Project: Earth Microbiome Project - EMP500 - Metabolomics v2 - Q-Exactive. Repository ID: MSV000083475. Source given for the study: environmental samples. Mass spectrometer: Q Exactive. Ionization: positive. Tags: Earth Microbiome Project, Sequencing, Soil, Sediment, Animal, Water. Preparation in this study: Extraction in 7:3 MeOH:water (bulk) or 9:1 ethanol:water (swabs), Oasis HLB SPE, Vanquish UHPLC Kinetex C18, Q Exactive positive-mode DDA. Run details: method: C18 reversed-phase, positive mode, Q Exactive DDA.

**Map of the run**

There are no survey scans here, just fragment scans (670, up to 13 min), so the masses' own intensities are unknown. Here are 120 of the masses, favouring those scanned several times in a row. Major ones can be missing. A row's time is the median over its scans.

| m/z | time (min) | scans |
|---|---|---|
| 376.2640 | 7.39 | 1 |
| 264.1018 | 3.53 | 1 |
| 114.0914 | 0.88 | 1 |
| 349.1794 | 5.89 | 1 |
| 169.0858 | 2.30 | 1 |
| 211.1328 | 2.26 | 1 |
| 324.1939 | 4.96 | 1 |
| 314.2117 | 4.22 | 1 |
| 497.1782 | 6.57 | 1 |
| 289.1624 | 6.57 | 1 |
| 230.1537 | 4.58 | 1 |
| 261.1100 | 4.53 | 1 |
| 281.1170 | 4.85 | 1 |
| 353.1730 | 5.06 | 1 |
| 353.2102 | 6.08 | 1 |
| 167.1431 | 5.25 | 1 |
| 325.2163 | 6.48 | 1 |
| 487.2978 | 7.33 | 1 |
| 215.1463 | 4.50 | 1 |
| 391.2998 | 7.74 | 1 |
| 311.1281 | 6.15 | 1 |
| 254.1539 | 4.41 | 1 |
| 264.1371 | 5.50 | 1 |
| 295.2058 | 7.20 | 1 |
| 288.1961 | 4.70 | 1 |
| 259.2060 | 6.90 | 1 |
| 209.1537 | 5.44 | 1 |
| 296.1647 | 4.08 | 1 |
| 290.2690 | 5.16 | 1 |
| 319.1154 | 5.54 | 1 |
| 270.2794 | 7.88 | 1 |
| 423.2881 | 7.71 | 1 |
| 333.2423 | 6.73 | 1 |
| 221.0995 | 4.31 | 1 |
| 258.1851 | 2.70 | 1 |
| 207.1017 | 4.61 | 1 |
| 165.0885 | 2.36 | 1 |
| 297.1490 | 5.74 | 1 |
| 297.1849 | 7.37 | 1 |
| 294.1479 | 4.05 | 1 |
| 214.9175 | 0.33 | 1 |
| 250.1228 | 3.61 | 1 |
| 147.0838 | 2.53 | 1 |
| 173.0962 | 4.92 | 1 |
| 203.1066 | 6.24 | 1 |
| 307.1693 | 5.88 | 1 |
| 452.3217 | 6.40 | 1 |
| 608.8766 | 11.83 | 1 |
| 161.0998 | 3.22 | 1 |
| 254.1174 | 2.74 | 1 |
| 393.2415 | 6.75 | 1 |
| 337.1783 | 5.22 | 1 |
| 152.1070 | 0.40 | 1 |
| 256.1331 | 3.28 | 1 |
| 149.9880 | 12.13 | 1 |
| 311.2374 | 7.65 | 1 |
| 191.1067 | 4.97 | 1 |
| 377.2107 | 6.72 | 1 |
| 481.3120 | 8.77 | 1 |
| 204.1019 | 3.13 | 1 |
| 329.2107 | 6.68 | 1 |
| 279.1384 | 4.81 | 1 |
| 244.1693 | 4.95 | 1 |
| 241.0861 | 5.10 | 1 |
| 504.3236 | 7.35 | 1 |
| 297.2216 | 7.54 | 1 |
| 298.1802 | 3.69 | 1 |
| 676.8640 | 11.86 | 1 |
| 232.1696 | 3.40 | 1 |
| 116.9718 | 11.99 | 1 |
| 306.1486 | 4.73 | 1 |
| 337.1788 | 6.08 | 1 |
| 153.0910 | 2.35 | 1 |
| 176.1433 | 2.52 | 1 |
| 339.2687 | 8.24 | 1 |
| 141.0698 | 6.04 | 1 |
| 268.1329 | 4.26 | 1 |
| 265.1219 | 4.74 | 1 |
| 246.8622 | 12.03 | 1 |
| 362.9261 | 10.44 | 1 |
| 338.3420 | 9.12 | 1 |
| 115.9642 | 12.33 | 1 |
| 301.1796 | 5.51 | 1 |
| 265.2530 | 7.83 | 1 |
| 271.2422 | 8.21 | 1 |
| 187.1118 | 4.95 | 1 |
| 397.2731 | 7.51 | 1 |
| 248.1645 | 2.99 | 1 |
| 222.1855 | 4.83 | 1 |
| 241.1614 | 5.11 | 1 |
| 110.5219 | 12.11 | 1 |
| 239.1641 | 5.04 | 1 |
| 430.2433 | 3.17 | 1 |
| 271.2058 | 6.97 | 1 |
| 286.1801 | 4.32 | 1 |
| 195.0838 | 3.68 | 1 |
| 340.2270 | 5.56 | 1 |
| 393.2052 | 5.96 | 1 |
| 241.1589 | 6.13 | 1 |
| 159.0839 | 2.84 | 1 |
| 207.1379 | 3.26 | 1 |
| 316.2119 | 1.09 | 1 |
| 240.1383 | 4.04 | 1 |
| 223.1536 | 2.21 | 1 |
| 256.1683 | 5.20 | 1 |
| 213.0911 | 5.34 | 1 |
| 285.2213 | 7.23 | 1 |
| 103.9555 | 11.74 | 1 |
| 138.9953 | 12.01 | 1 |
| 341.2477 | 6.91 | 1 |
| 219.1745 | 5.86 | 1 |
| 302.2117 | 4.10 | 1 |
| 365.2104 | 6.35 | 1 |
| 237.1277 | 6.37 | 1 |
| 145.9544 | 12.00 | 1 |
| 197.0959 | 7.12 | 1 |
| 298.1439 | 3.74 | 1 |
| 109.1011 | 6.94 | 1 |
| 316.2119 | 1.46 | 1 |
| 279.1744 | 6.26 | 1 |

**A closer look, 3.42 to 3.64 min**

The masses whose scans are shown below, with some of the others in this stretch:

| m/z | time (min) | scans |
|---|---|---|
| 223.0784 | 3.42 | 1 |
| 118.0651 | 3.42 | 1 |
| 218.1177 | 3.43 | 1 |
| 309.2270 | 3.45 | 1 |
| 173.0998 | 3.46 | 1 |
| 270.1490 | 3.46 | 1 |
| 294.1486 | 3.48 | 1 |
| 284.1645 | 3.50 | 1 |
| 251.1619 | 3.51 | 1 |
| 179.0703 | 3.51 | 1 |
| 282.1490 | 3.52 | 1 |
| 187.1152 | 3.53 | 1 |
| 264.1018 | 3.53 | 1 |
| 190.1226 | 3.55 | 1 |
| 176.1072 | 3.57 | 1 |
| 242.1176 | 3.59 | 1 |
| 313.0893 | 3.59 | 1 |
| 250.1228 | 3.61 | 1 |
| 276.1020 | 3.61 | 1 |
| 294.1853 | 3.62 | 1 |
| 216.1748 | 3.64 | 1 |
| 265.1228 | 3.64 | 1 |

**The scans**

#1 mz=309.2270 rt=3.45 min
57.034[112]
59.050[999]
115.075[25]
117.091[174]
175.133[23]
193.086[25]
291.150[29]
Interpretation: C15H33O6+; most likely C15H32O6 as [M+H]+. No structure assigned. Estimated probability 0.98. Class: Organooxygen compounds.
Peaks: 57.034 = C3H5O+ | 59.050 = C3H7O+ | 117.091 = C6H13O2+
Possible structures for C15H32O6 [M+H]+ (probability): PPG (5), CC(O)COC(C)COC(C)COC(C)COC(C)CO (28%) | CC(O)COCC(C)OC(C)COCC(C)OC(C)CO (8%) | CC(O)COC(C)COCC(C)OCC(C)OCC(C)O (4%) | OCCCOCCCOCCCOCCCOCCCO (3%) | not listed (57%)

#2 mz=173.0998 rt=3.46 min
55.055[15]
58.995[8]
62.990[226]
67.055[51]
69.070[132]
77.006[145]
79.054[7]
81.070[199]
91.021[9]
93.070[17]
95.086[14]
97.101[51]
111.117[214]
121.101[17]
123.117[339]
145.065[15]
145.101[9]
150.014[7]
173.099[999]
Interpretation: The ion is C9H17OS+. Estimated probability 0.99.
Peaks: 55.055 = C4H7+ | 62.990 = CH3OS+ | 67.055 = C5H7+ | 69.070 = C5H9+ | 77.006 = C2H5OS+ loss of C7H12 | 81.070 = C6H9+ loss of C3H8OS | 93.070 = C7H9+ | 95.086 = C7H11+ loss of C2H6OS | 97.101 = C7H13+ loss of C2H4OS | 111.117 = C8H15+ loss of CH2OS | 121.101 = C9H13+ | 123.117 = C9H15+ loss of H2OS | 173.099 = C9H17OS+ (precursor)

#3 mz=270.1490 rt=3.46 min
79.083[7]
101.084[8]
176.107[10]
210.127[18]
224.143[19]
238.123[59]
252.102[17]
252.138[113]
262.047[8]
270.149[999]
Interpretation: C17H20NO2+; most likely C17H19NO2 as [M+H]+. No structure assigned. Estimated probability 0.70.
Peaks: 176.107 = C11H14NO+ loss of C6H6O | 210.127 = C15H16N+ loss of C2H4O2 | 224.143 = C16H18N+ loss of CH2O2 | 238.123 = C16H16NO+ loss of CH4O | 252.138 = C17H18NO+ loss of H2O | 270.149 = C17H20NO2+ (precursor)

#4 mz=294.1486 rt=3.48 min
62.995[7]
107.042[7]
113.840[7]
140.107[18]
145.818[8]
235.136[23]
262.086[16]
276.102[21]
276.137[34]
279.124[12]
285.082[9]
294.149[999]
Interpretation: Ion formula probably C19H20NO2+.

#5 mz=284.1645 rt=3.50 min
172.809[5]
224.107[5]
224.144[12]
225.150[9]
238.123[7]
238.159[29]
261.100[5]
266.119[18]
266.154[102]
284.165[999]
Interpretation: The ion is C18H22NO2+. Estimated probability 1.00.
Peaks: 224.107 = C15H14NO+ loss of C3H8O | 224.144 = C16H18N+ loss of C2H4O2 | 238.123 = C16H16NO+ loss of C2H6O | 238.159 = C17H20N+ loss of CH2O2 | 266.154 = C18H20NO+ loss of H2O | 284.165 = C18H22NO2+ (precursor)

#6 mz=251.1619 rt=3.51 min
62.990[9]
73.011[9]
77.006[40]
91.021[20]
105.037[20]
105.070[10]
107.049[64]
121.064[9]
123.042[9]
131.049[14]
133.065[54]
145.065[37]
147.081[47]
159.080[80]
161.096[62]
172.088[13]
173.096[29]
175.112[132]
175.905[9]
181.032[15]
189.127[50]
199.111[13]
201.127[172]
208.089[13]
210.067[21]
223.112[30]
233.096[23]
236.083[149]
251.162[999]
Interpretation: Low-mass fragments fit 121.064 C8H9O+.

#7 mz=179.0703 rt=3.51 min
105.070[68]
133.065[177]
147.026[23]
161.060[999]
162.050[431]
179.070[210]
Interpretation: [M+H]+ of C10H10O3; best candidate, uncertain: 4-Methoxycinnamic acid, COc1ccc(C=CC(=O)O)cc1. Estimated probability 0.65. Class: Cinnamic acids and derivatives.
Peaks: 105.070 = C8H9+ loss of C2H2O3 | 133.065 = C9H9O+ loss of CH2O2 | 161.060 = C10H9O2+ loss of H2O | 179.070 = C10H11O3+ (precursor)
Possible structures for C10H10O3 [M+H]+ (probability): 4-Methoxycinnamic acid, COc1ccc(C=CC(=O)O)cc1 (65%) | not listed (35%)

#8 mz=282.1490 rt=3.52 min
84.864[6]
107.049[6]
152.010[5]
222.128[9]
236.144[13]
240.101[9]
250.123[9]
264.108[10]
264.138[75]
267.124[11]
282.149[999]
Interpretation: C18H20NO2+; most likely C18H19NO2 as [M+H]+. No structure assigned. Estimated probability 0.79.
Peaks: 107.049 = C7H7O+ | 222.128 = C16H16N+ loss of C2H4O2 | 236.144 = C17H18N+ loss of CH2O2 | 240.101 = C15H14NO2+ loss of C3H6 | 250.123 = C17H16NO+ loss of CH4O | 264.138 = C18H18NO+ loss of H2O | 282.149 = C18H20NO2+ (precursor)
Possible structures for C18H19NO2 [M+H]+ (probability): isbogrel, O=C(O)CCCCC=C(c1ccccc1)c1cccnc1 (18%) | CC12CC(=O)C3=C(CCCC3=O)N1CCc1ccccc12 (12%) | not listed (70%)

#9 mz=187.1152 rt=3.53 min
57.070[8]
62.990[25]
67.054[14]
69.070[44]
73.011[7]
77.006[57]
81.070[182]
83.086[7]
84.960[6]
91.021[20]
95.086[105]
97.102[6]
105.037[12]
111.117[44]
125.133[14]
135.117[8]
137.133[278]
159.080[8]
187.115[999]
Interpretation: The ion is C10H19OS+. Estimated probability 0.99.
Peaks: 62.990 = CH3OS+ | 67.054 = C5H7+ | 69.070 = C5H9+ | 77.006 = C2H5OS+ | 81.070 = C6H9+ | 91.021 = C3H7OS+ loss of C7H12 | 95.086 = C7H11+ loss of C3H8OS | 105.037 = C4H9OS+ loss of C6H10 | 111.117 = C8H15+ loss of C2H4OS | 125.133 = C9H17+ loss of CH2OS | 137.133 = C10H17+ loss of H2OS | 187.115 = C10H19OS+ (precursor)

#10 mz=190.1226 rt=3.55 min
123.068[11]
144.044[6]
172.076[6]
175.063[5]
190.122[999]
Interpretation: C12H16NO+; most likely C12H15NO as [M+H]+. No structure assigned.

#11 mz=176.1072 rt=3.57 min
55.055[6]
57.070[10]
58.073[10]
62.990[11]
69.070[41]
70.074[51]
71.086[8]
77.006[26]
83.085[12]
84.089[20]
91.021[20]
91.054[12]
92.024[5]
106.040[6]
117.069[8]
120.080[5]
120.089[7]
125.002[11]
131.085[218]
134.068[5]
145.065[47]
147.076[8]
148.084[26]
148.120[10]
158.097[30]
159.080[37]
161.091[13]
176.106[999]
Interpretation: C11H14NO+; most likely C11H13NO as [M+H]+. No structure assigned. Estimated probability 0.85.
Peaks: 57.070 = C4H9+ | 69.070 = C5H9+ | 83.085 = C6H11+ loss of C5H3NO | 91.054 = C7H7+ loss of C4H7NO | 131.085 = C10H11+ loss of CH3NO | 145.065 = C10H9O+ loss of CH5N | 158.097 = C11H12N+ loss of H2O | 159.080 = C11H11O+ loss of NH3 | 176.106 = C11H14NO+ (precursor)
Possible structures for C11H13NO [M+H]+ (probability): benzalamide, CC(=Cc1ccccc1)CC(N)=O (11%) | 4-methyl-1,2,4,5-tetrahydro-2-benzazepin-3-one, CC1Cc2ccccc2CNC1=O (3%) | not listed (86%)

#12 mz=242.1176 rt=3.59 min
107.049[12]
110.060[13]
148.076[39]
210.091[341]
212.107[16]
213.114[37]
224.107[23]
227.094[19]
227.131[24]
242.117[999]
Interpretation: C15H16NO2+; most likely C15H15NO2 as [M+H]+. No structure assigned. Estimated probability 0.92.
Peaks: 148.076 = C9H10NO+ loss of C6H6O | 210.091 = C14H12NO+ loss of CH4O | 212.107 = C14H14NO+ loss of CH2O | 213.114 = C14H15NO+• | 224.107 = C15H14NO+ loss of H2O | 242.117 = C15H16NO2+ (precursor)

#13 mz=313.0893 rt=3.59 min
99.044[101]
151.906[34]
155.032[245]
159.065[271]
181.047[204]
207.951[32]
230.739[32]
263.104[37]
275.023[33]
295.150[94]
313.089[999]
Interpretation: C12H18NaO8+; most likely C12H18O8 as [M+Na]+. No structure assigned. Estimated probability 0.97.
Peaks: 99.044 = C5H7O2+ | 155.032 = C5H8NaO4+ | 159.065 = C7H11O4+ | 181.047 = C7H10NaO4+ | 313.089 = C12H18NaO8+ (precursor)
Possible structures for C12H18O8 [M+Na]+ (probability): COC(=O)CCC(=O)OCCOC(=O)CCC(=O)OC (17%) | 2-(2-acetyloxypropanoyloxy)ethyl 2-acetyloxypropanoate, CC(=O)OC(C)C(=O)OCCOC(=O)C(C)OC(C)=O (11%) | 2,3-diacetyloxypropyl 2-acetyloxypropanoate, CC(=O)OCC(COC(=O)C(C)OC(C)=O)OC(C)=O (10%) | 2-(3-acetyloxypropanoyloxy)ethyl 3-acetyloxypropanoate, CC(=O)OCCC(=O)OCCOC(=O)CCOC(C)=O (9%) | not listed (53%)

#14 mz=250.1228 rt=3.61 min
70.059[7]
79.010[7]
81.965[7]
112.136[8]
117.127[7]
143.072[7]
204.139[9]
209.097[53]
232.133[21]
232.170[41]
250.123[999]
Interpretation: Neutral losses: C6H12O6 to 70.059. Low-mass fragments fit 117.127 C7H17O+.

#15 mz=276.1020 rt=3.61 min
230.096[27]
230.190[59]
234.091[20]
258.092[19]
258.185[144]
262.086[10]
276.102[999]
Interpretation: Ion formula probably C18H14NO2+.

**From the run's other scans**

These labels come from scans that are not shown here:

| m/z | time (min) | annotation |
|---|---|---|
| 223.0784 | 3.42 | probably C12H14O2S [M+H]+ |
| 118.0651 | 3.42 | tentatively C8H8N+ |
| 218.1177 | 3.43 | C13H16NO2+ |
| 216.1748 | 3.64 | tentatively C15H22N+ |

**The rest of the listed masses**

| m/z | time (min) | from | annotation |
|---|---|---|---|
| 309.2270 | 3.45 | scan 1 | probably C15H32O6 [M+H]+ |
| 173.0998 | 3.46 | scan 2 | C9H17OS+ |
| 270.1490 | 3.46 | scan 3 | probably C17H19NO2 [M+H]+ |
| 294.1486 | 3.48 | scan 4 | tentatively C19H20NO2+ |
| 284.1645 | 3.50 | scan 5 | C18H22NO2+ |
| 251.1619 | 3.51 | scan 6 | no label |
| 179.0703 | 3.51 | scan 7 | tentatively 4-Methoxycinnamic acid, C10H10O3 [M+H]+ |
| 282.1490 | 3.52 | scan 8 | probably C18H19NO2 [M+H]+ |
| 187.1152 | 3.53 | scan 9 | C10H19OS+ |
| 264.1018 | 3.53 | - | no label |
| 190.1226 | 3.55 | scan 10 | probably C12H15NO [M+H]+ |
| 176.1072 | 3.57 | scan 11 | probably C11H13NO [M+H]+ |
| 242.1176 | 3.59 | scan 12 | probably C15H15NO2 [M+H]+ |
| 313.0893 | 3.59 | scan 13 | probably C12H18O8 [M+Na]+ |
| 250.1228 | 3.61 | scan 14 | no label |
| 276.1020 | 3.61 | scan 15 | tentatively C18H14NO2+ |
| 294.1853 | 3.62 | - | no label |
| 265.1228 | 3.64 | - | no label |